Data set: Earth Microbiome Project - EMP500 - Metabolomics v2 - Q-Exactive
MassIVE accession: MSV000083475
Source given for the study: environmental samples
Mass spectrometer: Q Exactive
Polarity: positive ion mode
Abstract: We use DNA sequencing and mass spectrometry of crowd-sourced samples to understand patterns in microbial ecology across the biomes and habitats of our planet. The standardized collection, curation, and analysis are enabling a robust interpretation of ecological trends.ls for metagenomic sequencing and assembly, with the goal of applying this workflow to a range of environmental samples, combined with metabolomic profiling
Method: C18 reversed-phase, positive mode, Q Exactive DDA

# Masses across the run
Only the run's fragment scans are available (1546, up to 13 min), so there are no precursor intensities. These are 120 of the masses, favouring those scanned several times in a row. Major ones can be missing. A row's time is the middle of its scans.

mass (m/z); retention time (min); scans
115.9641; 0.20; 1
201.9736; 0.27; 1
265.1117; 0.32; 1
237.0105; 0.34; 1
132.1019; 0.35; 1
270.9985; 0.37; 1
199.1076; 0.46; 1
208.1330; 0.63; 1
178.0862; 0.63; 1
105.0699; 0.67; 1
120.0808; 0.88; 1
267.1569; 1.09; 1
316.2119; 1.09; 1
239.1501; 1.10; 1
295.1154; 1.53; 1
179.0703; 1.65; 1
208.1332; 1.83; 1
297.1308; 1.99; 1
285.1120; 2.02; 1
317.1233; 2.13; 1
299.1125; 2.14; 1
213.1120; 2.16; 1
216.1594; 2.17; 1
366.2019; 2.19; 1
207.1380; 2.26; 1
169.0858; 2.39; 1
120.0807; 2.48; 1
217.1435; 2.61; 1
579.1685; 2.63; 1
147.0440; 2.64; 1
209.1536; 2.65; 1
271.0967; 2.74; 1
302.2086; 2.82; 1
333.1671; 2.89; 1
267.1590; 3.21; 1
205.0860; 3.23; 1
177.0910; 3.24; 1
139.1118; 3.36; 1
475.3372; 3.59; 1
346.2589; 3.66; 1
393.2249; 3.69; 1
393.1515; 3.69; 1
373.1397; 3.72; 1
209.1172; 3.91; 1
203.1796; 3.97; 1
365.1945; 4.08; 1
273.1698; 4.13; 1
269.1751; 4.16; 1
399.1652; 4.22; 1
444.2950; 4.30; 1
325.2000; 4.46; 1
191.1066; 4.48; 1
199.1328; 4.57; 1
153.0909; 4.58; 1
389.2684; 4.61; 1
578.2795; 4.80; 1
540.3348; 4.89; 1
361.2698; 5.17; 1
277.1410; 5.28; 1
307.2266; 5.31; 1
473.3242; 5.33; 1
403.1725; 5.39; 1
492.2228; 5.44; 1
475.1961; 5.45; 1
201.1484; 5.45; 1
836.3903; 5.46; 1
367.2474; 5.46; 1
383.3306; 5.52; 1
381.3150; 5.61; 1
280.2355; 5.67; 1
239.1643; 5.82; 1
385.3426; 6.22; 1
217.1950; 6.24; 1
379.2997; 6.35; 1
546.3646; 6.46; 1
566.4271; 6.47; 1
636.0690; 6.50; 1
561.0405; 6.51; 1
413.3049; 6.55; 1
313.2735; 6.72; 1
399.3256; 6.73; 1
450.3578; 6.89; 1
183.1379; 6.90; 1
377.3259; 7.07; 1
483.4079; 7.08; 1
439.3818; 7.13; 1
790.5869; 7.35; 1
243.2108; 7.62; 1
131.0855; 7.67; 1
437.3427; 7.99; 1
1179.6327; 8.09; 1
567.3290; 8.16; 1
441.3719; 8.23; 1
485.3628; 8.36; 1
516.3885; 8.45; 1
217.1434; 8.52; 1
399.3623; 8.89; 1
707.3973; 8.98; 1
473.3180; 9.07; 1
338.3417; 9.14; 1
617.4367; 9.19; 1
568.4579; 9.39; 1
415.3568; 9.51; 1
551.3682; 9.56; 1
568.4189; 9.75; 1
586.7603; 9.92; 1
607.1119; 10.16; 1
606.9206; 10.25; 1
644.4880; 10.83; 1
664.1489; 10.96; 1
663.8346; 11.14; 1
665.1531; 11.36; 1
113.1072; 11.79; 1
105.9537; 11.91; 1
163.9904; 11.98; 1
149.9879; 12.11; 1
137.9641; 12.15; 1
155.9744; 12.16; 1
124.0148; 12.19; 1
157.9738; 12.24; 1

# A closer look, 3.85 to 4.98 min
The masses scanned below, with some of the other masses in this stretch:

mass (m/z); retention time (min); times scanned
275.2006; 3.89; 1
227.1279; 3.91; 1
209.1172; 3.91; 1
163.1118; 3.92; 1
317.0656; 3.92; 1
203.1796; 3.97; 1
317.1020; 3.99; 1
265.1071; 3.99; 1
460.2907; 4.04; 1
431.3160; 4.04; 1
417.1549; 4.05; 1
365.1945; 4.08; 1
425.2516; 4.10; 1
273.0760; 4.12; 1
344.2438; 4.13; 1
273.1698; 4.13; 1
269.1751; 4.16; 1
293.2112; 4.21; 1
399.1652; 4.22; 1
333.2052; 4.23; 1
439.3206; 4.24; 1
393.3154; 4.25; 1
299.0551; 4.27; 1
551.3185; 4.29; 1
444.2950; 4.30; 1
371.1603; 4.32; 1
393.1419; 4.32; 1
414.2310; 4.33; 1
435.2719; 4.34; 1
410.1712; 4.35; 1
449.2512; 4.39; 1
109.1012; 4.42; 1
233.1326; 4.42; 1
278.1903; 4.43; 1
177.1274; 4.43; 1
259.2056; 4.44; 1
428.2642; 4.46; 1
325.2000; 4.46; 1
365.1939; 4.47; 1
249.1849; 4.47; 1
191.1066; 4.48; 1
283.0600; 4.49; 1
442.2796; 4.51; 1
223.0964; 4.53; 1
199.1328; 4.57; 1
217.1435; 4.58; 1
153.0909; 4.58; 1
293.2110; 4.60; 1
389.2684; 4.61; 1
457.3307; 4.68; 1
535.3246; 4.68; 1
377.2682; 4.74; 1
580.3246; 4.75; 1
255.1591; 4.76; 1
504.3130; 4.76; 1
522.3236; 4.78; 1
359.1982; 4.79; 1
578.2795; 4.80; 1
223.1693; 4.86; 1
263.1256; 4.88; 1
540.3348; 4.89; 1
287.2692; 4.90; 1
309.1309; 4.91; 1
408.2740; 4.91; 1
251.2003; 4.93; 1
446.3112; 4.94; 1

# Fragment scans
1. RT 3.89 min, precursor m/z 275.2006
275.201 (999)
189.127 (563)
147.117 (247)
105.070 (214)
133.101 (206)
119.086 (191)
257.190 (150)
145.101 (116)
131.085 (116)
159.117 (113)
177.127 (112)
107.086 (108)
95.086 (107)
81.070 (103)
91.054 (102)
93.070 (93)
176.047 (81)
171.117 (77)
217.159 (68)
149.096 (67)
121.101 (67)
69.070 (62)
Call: Composition C18H27O2+; not identified further. Confidence 1.00.
Fragment ions: 275.201 C18H27O2+ precursor | 257.190 C18H25O+ | 217.159 C15H21O+ | 189.127 C13H17O+ | 177.127 C12H17O+ | 171.117 C13H15+ | 159.117 C12H15+ | 149.096 C10H13O+ | 147.117 C11H15+ | 145.101 C11H13+ | 133.101 C10H13+ | 131.085 C10H11+ | 119.086 C9H11+ | 107.086 C8H11+ | 105.070 C8H9+ | 95.086 C7H11+ | 93.070 C7H9+ | 91.054 C7H7+ | 81.070 C6H9+ | 69.070 C5H9+

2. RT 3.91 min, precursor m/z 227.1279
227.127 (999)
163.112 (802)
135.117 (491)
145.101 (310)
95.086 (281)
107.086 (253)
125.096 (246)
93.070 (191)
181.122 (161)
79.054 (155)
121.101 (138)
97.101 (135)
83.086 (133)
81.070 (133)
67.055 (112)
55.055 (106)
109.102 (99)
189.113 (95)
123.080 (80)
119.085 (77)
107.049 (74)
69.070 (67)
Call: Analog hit: Dodecanedioic acid | O=C(O)CCCCCCCCCCC(=O)O | [M+H]+ | delta -4.0313 | -H4. (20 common, 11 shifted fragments) Ion C12H19O4+, neutral C12H18O4. Treat the relationship as a lead only.
Fragment ions: 227.127 C12H19O4+ precursor | 181.122 C11H17O2+ | 163.112 C11H15O+ | 145.101 C11H13+ | 135.117 C10H15+ | 125.096 C8H13O+ | 119.085 C9H11+ | 109.102 C8H13+ | 107.086 C8H11+ | 107.049 C7H7O+ | 97.101 C7H13+ | 95.086 C7H11+ | 93.070 C7H9+ | 83.086 C6H11+ | 81.070 C6H9+ | 79.054 C6H7+ | 69.070 C5H9+ | 67.055 C5H7+ | 55.055 C4H7+

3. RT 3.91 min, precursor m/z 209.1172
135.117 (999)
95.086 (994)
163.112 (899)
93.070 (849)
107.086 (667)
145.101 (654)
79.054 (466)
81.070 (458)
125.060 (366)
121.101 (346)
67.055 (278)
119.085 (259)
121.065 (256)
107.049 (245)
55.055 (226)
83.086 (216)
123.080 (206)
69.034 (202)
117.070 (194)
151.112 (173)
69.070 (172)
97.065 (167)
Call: Composition C12H17O3+; not identified further. Confidence 1.00.
Fragment ions: 163.112 C11H15O+ | 151.112 C10H15O+ | 145.101 C11H13+ | 135.117 C10H15+ | 125.060 C7H9O2+ | 123.080 C8H11O+ | 121.065 C8H9O+ | 119.085 C9H11+ | 117.070 C9H9+ | 107.086 C8H11+ | 107.049 C7H7O+ | 97.065 C6H9O+ | 95.086 C7H11+ | 93.070 C7H9+ | 83.086 C6H11+ | 81.070 C6H9+ | 79.054 C6H7+ | 69.070 C5H9+ | 69.034 C4H5O+ | 67.055 C5H7+ | 55.055 C4H7+

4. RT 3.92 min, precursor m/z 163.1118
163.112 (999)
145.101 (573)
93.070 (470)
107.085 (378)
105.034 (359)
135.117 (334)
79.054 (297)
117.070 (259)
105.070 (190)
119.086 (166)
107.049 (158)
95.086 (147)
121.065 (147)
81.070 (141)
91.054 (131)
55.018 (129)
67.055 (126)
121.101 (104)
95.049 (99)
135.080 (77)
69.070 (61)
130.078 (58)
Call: Composition C11H15O+; not identified further. Confidence 1.00.
Fragment ions: 163.112 C11H15O+ precursor | 145.101 C11H13+ | 135.117 C10H15+ | 135.080 C9H11O+ | 130.078 C10H10+• | 121.065 C8H9O+ | 119.086 C9H11+ | 117.070 C9H9+ | 107.085 C8H11+ | 107.049 C7H7O+ | 105.070 C8H9+ | 105.034 C7H5O+ | 95.086 C7H11+ | 95.049 C6H7O+ | 93.070 C7H9+ | 91.054 C7H7+ | 81.070 C6H9+ | 79.054 C6H7+ | 69.070 C5H9+ | 67.055 C5H7+ | 55.018 C3H3O+

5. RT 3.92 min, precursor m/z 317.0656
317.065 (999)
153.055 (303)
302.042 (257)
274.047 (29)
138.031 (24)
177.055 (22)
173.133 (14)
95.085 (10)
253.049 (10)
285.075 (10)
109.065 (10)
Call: Composition C16H13O7+; not identified further. Confidence 1.00.
Fragment ions: 317.065 C16H13O7+ precursor | 302.042 C15H10O7+• | 177.055 C10H9O3+ | 153.055 C8H9O3+

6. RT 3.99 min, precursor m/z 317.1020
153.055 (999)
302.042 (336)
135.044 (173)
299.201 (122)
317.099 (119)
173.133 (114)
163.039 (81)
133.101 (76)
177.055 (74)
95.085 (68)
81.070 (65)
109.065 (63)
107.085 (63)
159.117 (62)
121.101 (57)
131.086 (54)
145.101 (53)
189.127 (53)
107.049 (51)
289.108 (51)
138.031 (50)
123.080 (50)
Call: C17H17O6+; most likely C17H16O6 as [M+H]+. No structure assigned. Confidence 0.82.
Fragment ions: 317.099 C17H17O6+ precursor | 289.108 C16H17O5+ | 177.055 C10H9O3+ | 163.039 C9H7O3+ | 153.055 C8H9O3+ | 145.101 C11H13+ | 135.044 C8H7O2+ | 133.101 C10H13+ | 131.086 C10H11+ | 123.080 C8H11O+ | 109.065 C7H9O+ | 107.085 C8H11+ | 107.049 C7H7O+ | 95.085 C7H11+ | 81.070 C6H9+

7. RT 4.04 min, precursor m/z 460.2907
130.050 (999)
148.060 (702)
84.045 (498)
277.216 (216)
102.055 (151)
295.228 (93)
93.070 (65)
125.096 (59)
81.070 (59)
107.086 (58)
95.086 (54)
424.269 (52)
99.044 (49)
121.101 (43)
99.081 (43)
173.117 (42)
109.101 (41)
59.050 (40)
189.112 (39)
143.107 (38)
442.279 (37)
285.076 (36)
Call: C23H42NO8+; most likely C23H41NO8 as [M+H]+. No structure assigned. Confidence 0.94.
Fragment ions: 424.269 C23H38NO6+ | 295.228 C18H31O3+ | 277.216 C18H29O2+ | 173.117 C9H17O3+ | 148.060 C5H10NO4+ | 130.050 C5H8NO3+ | 125.096 C8H13O+ | 109.101 C8H13+ | 107.086 C8H11+ | 102.055 C4H8NO2+ | 99.081 C6H11O+ | 99.044 C5H7O2+ | 95.086 C7H11+ | 93.070 C7H9+ | 84.045 C4H6NO+ | 81.070 C6H9+ | 59.050 C3H7O+

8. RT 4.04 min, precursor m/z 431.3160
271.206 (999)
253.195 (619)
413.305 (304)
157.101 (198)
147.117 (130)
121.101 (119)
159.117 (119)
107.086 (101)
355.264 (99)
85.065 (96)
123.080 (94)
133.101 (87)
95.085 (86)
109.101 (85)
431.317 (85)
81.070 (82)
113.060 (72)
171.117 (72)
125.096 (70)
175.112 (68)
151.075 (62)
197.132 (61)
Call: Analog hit: diosgenin | CC1CCC2(OC1)OC1CC3C4CC=C5CC(O)CCC5(C)C4CCC3(C)C1C2C | [M+H]+ | delta +15.9949 | +O. 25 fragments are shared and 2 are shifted. Ion C27H43O4+, neutral C27H42O4. Treat the relationship as a lead only.
Fragment ions: 431.317 C27H43O4+ precursor | 271.206 C19H27O+ | 253.195 C19H25+ | 197.132 C15H17+ | 175.112 C12H15O+ | 171.117 C13H15+ | 159.117 C12H15+ | 157.101 C12H13+ | 147.117 C11H15+ | 133.101 C10H13+ | 125.096 C8H13O+ | 123.080 C8H11O+ | 109.101 C8H13+ | 107.086 C8H11+ | 95.085 C7H11+ | 81.070 C6H9+

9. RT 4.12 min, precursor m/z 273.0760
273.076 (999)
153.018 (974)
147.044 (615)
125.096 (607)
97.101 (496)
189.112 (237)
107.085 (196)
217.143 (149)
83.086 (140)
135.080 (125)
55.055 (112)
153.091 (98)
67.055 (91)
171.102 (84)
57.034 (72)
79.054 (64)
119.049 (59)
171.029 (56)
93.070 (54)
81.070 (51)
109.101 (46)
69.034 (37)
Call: [M+H]+ of C15H12O5; a weak lead is Naringenin chalcone, O=C(C=Cc1ccc(O)cc1)c1c(O)cc(O)cc1O or something close to it.

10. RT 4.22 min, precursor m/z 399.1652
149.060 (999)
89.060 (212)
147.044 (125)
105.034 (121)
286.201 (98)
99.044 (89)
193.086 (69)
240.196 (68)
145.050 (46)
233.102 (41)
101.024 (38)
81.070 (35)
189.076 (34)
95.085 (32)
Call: C19H27O9+; most likely C19H26O9 as [M+H]+. No structure assigned. Confidence 0.93. Likely class: Benzene and substituted derivatives.
Structure candidates for C19H26O9 [M+H]+, most likely first: O=C(CCC(=O)OCCOCCOC(=O)c1ccccc1)OCCOCCO (in silico) (13%) | O=C(O)CCC(=O)OCCOCCOCCOCCOC(=O)c1ccccc1 (in silico) (3%) | none of these (84%)
Fragment ions: 233.102 C10H17O6+ | 193.086 C11H13O3+ | 149.060 C9H9O2+ | 147.044 C9H7O2+ | 145.050 C6H9O4+ | 105.034 C7H5O+ | 99.044 C5H7O2+ | 89.060 C4H9O2+

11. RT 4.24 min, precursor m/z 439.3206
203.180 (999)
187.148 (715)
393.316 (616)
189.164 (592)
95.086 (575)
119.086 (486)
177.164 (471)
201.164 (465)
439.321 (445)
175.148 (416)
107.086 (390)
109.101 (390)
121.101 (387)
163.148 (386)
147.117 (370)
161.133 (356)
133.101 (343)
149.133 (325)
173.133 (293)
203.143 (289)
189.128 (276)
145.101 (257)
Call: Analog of 3-Hydroxy-11-ursen-28,13-olide (CC1CCC23CCC4(C)C5(C)CCC6C(C)(C)C(O)CCC6(C)C5C=CC4(OC2=O)C3C1C); mass difference -16.0313, -CH4. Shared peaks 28, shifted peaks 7. Formula C29H42O3, [M+H]+. Treat the relationship as a lead only.
Fragment ions: 439.321 C29H43O3+ precursor | 393.316 C28H41O+ | 203.180 C15H23+ | 201.164 C15H21+ | 189.164 C14H21+ | 187.148 C14H19+ | 177.164 C13H21+ | 175.148 C13H19+ | 173.133 C13H17+ | 163.148 C12H19+ | 161.133 C12H17+ | 149.133 C11H17+ | 147.117 C11H15+ | 145.101 C11H13+ | 133.101 C10H13+ | 119.086 C9H11+ | 109.101 C8H13+ | 107.086 C8H11+ | 95.086 C7H11+

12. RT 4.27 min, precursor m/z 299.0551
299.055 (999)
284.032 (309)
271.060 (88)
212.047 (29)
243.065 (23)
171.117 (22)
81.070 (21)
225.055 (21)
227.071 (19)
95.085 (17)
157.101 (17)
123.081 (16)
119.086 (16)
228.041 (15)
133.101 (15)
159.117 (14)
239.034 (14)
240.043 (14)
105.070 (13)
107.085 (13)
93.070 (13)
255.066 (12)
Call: C16H11O6+; most likely C16H10O6 as [M+H]+. No structure assigned. Confidence 0.94.
Structure candidates for C16H10O6 [M+H]+, most likely first: 1,9-dihydroxy-3-methoxy-[1]benzofuro[3,2-c]chromen-6-one, COc1cc(O)c2c(c1)oc(=O)c1c3ccc(O)cc3oc21 (16%) | 3,8-dihydroxy-9-methoxy-[1]benzofuro[3,2-c]chromen-6-one, COc1cc2oc3c4ccc(O)cc4oc(=O)c3c2cc1O (7%) | Trifoliol, COc1cc(O)c2c(c1)oc1c3ccc(O)cc3oc(=O)c12 (7%) | COc1cc2oc(=O)c3cc(OC)cc4oc(=O)c(c1)c2c43 (5%) | Isotrifoliol, COc1cc(O)cc2oc(=O)c3c4ccc(O)cc4oc3c12 (4%) | none of these (61%)
Fragment ions: 299.055 C16H11O6+ precursor | 284.032 C15H8O6+• | 271.060 C15H11O5+ | 243.065 C14H11O4+ | 227.071 C14H11O3+ | 225.055 C14H9O3+

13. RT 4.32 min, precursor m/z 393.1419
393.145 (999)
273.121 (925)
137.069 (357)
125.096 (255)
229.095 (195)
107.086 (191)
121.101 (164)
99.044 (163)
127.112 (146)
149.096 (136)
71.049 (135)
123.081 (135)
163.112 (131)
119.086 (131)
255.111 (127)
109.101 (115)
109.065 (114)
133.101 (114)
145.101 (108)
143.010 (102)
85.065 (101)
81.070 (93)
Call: Low-mass fragments fit 163.112 C11H15O+, 149.096 C10H13O+, 145.101 C11H13+, 133.101 C10H13+, 127.112 C8H15O+, 125.096 C8H13O+, 123.081 C8H11O+, 119.086 C9H11+, 109.101 C8H13+, 109.065 C7H9O+, 107.086 C8H11+, 99.044 C5H7O2+, 85.065 C5H9O+, 81.070 C6H9+, 71.049 C4H7O+. Formula candidates: C20H22N2NaO5+ 0.18. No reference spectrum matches.

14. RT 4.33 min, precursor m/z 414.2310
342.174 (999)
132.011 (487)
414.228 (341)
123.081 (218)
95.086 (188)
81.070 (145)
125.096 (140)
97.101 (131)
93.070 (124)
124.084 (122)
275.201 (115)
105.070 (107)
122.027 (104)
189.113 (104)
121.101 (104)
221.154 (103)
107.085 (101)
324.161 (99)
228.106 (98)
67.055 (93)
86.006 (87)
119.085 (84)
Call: Composition C21H36NO5S+; not identified further. Confidence 0.93.
Fragment ions: 414.228 C21H36NO5S+ precursor | 342.174 C17H28NO4S+ | 275.201 C18H27O2+ | 228.106 C11H18NO2S+ | 221.154 C14H21O2+ | 189.113 C9H17O4+ | 132.011 C4H6NO2S+ | 125.096 C8H13O+ | 123.081 C8H11O+ | 122.027 C3H8NO2S+ | 119.085 C9H11+ | 107.085 C8H11+ | 105.070 C8H9+ | 97.101 C7H13+ | 95.086 C7H11+ | 93.070 C7H9+ | 86.006 C3H4NS+ | 81.070 C6H9+ | 67.055 C5H7+

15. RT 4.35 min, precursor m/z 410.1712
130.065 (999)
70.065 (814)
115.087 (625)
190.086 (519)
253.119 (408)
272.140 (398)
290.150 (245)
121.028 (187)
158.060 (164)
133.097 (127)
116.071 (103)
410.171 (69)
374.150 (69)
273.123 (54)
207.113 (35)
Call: C22H24N3O5+; most likely C22H23N3O5 as [M+H]+. No structure assigned. Confidence 0.99. Likely class: Carboxylic acids and derivatives.
Fragment ions: 410.171 C22H24N3O5+ precursor | 374.150 C22H20N3O3+ | 290.150 C15H20N3O3+ | 273.123 C15H17N2O3+ | 272.140 C15H18N3O2+ | 253.119 C12H17N2O4+ | 190.086 C11H12NO2+ | 158.060 C10H8NO+ | 133.097 C5H13N2O2+ | 130.065 C9H8N+ | 121.028 C7H5O2+ | 116.071 C5H10NO2+ | 115.087 C5H11N2O+ | 70.065 C4H8N+

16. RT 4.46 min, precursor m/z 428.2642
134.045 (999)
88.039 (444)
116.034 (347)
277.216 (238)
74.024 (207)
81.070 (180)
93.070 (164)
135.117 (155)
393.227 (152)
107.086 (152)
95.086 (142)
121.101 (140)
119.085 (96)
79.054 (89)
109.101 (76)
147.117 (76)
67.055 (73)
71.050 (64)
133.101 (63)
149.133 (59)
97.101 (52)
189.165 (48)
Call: C22H38NO7+; most likely C22H37NO7 as [M+H]+. No structure assigned. Confidence 0.91. Likely class: Carboxylic acids and derivatives.
Fragment ions: 393.227 C22H33O6+ | 277.216 C18H29O2+ | 149.133 C11H17+ | 147.117 C11H15+ | 135.117 C10H15+ | 134.045 C4H8NO4+ | 133.101 C10H13+ | 119.085 C9H11+ | 116.034 C4H6NO3+ | 109.101 C8H13+ | 107.086 C8H11+ | 97.101 C7H13+ | 95.086 C7H11+ | 93.070 C7H9+ | 88.039 C3H6NO2+ | 81.070 C6H9+ | 79.054 C6H7+ | 74.024 C2H4NO2+ | 71.050 C4H7O+ | 67.055 C5H7+

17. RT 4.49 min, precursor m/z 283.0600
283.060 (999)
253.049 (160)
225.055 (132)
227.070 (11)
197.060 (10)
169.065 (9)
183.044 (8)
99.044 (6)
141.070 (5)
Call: C16H11O5+; most likely C16H10O5 as [M+H]+. No structure assigned. Confidence 0.99. Likely class: Isoflavonoids.
Structure candidates for C16H10O5 [M+H]+, most likely first: Pseudobaptigenin, O=c1c(-c2ccc3c(c2)OCO3)coc2cc(O)ccc12 (21%) | Dehydromaackiain, Oc1ccc2c(c1)OCc1c-2oc2cc3c(cc12)OCO3 (6%) | none of these (73%)
Fragment ions: 283.060 C16H11O5+ precursor | 253.049 C15H9O4+ | 227.070 C14H11O3+ | 225.055 C14H9O3+ | 197.060 C13H9O2+ | 183.044 C12H7O2+ | 169.065 C12H9O+

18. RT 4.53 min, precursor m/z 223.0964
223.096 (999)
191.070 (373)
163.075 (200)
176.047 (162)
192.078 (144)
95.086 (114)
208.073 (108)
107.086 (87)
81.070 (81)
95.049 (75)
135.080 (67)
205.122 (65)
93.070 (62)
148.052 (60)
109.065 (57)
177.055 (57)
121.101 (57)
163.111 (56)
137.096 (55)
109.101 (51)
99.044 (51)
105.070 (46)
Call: Composition C12H15O4+; not identified further. A better scan would help confirm this. Confidence 0.98.
Fragment ions: 223.096 C12H15O4+ precursor | 208.073 C11H12O4+• | 192.078 C11H12O3+• | 191.070 C11H11O3+ | 177.055 C10H9O3+ | 176.047 C10H8O3+• | 163.075 C10H11O2+ | 148.052 C9H8O2+• | 137.096 C9H13O+ | 135.080 C9H11O+ | 109.101 C8H13+ | 109.065 C7H9O+ | 107.086 C8H11+ | 105.070 C8H9+ | 99.044 C5H7O2+ | 95.086 C7H11+ | 95.049 C6H7O+ | 93.070 C7H9+ | 81.070 C6H9+

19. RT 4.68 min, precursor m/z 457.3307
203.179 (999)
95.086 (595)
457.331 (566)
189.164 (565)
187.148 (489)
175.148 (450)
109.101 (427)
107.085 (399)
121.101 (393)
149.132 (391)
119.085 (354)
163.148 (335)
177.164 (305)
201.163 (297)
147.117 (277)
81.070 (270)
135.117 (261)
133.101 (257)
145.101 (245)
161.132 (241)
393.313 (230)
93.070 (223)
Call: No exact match. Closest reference: Betulonic acid, C=C(C)C1CCC2(C(=O)O)CCC3(C)C(CCC4C5(C)CCC(=O)C(C)(C)C5CCC43C)C12 ([M+H]+ 455.3520), shifted by +1.9793 (+O -CH2). 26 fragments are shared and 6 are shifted. Likely C29H44O4, observed as [M+H]+. The link is tentative.
Fragment ions: 457.331 C29H45O4+ precursor | 203.179 C15H23+ | 201.163 C15H21+ | 189.164 C14H21+ | 187.148 C14H19+ | 177.164 C13H21+ | 175.148 C13H19+ | 163.148 C12H19+ | 161.132 C12H17+ | 149.132 C11H17+ | 147.117 C11H15+ | 145.101 C11H13+ | 135.117 C10H15+ | 133.101 C10H13+ | 119.085 C9H11+ | 109.101 C8H13+ | 107.085 C8H11+ | 95.086 C7H11+ | 93.070 C7H9+ | 81.070 C6H9+

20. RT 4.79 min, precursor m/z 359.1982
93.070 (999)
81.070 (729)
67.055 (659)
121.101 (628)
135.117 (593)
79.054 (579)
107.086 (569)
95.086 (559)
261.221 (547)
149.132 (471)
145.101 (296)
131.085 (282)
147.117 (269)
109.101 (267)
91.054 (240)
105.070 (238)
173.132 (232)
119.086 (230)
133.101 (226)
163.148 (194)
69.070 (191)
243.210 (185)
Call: Precursor loses H3PO4 to 261.221. Low-mass fragments fit 173.132 C13H17+, 163.148 C12H19+, 149.132 C11H17+, 147.117 C11H15+, 145.101 C11H13+, 135.117 C10H15+, 133.101 C10H13+, 131.085 C10H11+, 119.086 C9H11+, 109.101 C8H13+, 107.086 C8H11+, 105.070 C8H9+, 95.086 C7H11+, 93.070 C7H9+, 91.054 C7H7+, 81.070 C6H9+, 79.054 C6H7+, 69.070 C5H9+, 67.055 C5H7+. Formula candidates: C18H32O5P+ 0.27. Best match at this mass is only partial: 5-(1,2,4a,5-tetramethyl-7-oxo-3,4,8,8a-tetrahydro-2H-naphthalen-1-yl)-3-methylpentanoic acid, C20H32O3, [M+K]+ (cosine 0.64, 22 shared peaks).

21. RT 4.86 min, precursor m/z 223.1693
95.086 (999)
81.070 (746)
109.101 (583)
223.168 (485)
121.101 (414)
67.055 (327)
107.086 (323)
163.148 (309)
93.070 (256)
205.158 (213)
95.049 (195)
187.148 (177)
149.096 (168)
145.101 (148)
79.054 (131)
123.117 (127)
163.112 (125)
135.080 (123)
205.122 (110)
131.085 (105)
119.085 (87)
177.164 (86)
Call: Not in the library, but it fragments like b-Caryophyllene oxide (C=C1CCC2OC2(C)CCC2C1CC2(C)C) offset by +1.9793 = +O -CH2. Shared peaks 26, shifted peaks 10. Ion C14H23O2+, neutral C14H22O2. The formula is firmer than the structure.
Fragment ions: 223.168 C14H23O2+ precursor | 205.158 C14H21O+ | 177.164 C13H21+ | 163.148 C12H19+ | 163.112 C11H15O+ | 149.096 C10H13O+ | 145.101 C11H13+ | 135.080 C9H11O+ | 123.117 C9H15+ | 119.085 C9H11+ | 109.101 C8H13+ | 107.086 C8H11+ | 95.086 C7H11+ | 95.049 C6H7O+ | 93.070 C7H9+ | 81.070 C6H9+ | 79.054 C6H7+ | 67.055 C5H7+

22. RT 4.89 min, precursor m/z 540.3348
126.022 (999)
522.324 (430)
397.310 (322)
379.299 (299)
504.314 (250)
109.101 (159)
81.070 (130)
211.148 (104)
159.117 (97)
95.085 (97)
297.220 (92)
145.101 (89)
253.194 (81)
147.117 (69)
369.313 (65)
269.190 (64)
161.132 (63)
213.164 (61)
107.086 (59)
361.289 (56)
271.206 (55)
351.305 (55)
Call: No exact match. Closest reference: taurohyocholic acid, CC(CCC(=O)NCCS(=O)(=O)O)C1CCC2C3C(O)C(O)C4CC(O)CCC4(C)C3CCC12C ([M+H-H2O]+ 498.2884), shifted by +42.0470 (+C3H6). 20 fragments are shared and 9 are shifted. That gives C29H50NO6S+. The formula is firmer than the structure.
Fragment ions: 522.324 C29H48NO5S+ | 504.314 C29H46NO4S+ | 397.310 C27H41O2+ | 379.299 C27H39O+ | 361.289 C27H37+ | 271.206 C19H27O+ | 269.190 C19H25O+ | 253.194 C19H25+ | 213.164 C16H21+ | 211.148 C16H19+ | 161.132 C12H17+ | 159.117 C12H15+ | 147.117 C11H15+ | 145.101 C11H13+ | 126.022 C2H8NO3S+ | 109.101 C8H13+ | 95.085 C7H11+ | 81.070 C6H9+

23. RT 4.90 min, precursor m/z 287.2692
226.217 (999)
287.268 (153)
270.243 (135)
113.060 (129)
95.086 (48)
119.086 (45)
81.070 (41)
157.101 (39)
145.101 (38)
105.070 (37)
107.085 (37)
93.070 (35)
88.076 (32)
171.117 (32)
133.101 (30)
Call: C16H35N2O2+; most likely C16H34N2O2 as [M+H]+. No structure assigned. Confidence 0.98.
Fragment ions: 287.268 C16H35N2O2+ precursor | 270.243 C16H32NO2+ | 226.217 C14H28NO+ | 119.086 C9H11+ | 113.060 C6H9O2+ | 95.086 C7H11+ | 81.070 C6H9+

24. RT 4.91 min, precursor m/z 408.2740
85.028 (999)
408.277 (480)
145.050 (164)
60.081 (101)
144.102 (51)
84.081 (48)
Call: CAR 16:4;O, C23H37NO5, [M+H]+; acylcarnitine by its class-specific fragments.
Fragment ions: 408.277 C23H38NO5+ precursor | 145.050 C6H9O4+ | 144.102 C7H14NO2+ | 85.028 C4H5O2+ | 84.081 C5H10N+ | 60.081 C3H10N+

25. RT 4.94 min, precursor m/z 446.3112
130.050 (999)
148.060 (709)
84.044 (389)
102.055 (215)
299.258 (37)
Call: C23H44NO7+; most likely C23H43NO7 as [M+H]+. No structure assigned. Confidence 1.00.
Structure candidates for C23H43NO7 [M+H]+, most likely first: CCCCCCCCC(O)C(O)CCCCCCCC(=O)NC(CCC(=O)O)C(=O)O (in silico) (6%) | O=C(O)CCC(NC(=O)CC(O)CCCCCCCCCCCCCCCO)C(=O)O (in silico) (5%) | CCCCCC(OC(=O)CCC(N)C(=O)O)C(O)CCCCCCCCCCC(=O)O (5%) | none of these (84%)
Fragment ions: 148.060 C5H10NO4+ | 130.050 C5H8NO3+ | 102.055 C4H8NO2+ | 84.044 C4H6NO+

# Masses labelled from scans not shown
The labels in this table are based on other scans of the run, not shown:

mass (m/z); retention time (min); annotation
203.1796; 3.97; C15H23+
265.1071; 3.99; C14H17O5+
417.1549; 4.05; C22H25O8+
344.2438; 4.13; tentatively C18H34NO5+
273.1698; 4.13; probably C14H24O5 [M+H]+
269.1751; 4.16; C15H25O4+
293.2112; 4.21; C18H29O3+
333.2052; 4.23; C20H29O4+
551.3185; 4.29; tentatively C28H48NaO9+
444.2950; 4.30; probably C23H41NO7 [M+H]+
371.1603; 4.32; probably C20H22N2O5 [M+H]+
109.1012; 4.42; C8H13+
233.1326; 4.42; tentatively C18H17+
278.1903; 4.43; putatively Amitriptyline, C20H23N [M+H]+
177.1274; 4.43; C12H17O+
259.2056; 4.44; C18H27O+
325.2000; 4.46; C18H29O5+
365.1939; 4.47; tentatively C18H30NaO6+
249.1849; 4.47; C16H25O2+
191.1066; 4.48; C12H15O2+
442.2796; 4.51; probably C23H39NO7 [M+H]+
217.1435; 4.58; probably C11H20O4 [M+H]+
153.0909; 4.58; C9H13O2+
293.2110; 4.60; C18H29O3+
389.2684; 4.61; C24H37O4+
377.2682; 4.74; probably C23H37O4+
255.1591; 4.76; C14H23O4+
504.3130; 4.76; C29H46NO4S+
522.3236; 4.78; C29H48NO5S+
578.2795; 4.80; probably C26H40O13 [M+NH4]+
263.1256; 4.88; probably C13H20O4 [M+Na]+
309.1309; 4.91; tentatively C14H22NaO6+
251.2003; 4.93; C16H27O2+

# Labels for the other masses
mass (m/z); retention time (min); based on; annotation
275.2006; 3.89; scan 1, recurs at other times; C18H27O2+ (perhaps background, or a peak's tail)
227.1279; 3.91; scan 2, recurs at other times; probably C12H18O4 [M+H]+ (perhaps background, or a peak's tail)
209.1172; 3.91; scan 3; C12H17O3+
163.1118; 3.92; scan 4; C11H15O+
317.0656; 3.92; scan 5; C16H13O7+
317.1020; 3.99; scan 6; probably C17H16O6 [M+H]+
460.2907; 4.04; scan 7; probably C23H41NO8 [M+H]+
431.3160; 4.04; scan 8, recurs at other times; probably C27H42O4 [M+H]+ (perhaps background, or a peak's tail)
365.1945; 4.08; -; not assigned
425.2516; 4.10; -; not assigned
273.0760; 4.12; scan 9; tentatively Naringenin chalcone or an isomer, C15H12O5 [M+H]+
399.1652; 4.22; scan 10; probably C19H26O9 [M+H]+
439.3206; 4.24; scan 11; probably C29H42O3 [M+H]+
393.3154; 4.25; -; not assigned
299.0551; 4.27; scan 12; probably C16H10O6 [M+H]+
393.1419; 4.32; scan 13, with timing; probably [M+Na]+ of the molecule that gives 371.1603 (C20H22N2O5)
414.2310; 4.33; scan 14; C21H36NO5S+
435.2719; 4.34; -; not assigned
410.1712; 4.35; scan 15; probably C22H23N3O5 [M+H]+
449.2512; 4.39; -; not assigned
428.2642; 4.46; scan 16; probably C22H37NO7 [M+H]+
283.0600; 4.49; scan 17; probably C16H10O5 [M+H]+
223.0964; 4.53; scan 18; probably C12H15O4+
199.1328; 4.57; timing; probably [M+H-H2O]+ of the molecule that gives 217.1435 (C11H20O4)
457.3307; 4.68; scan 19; probably C29H44O4 [M+H]+
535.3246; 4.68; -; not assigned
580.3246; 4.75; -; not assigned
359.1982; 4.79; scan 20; not assigned
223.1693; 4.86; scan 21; C14H23O2+
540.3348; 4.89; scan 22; C29H50NO6S+
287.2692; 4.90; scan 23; probably C16H34N2O2 [M+H]+
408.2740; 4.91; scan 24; CAR 16:4;O, C23H37NO5 [M+H]+
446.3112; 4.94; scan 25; probably C23H43NO7 [M+H]+

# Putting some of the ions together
- At 4.32 min, 2 masses probably come from one molecule, C20H22N2O5: 371.1603 [M+H]+ and 393.1419 [M+Na]+.
- At 4.58 min, 2 masses probably come from one molecule, C11H20O4: 217.1435 [M+H]+ and 199.1328 [M+H-H2O]+.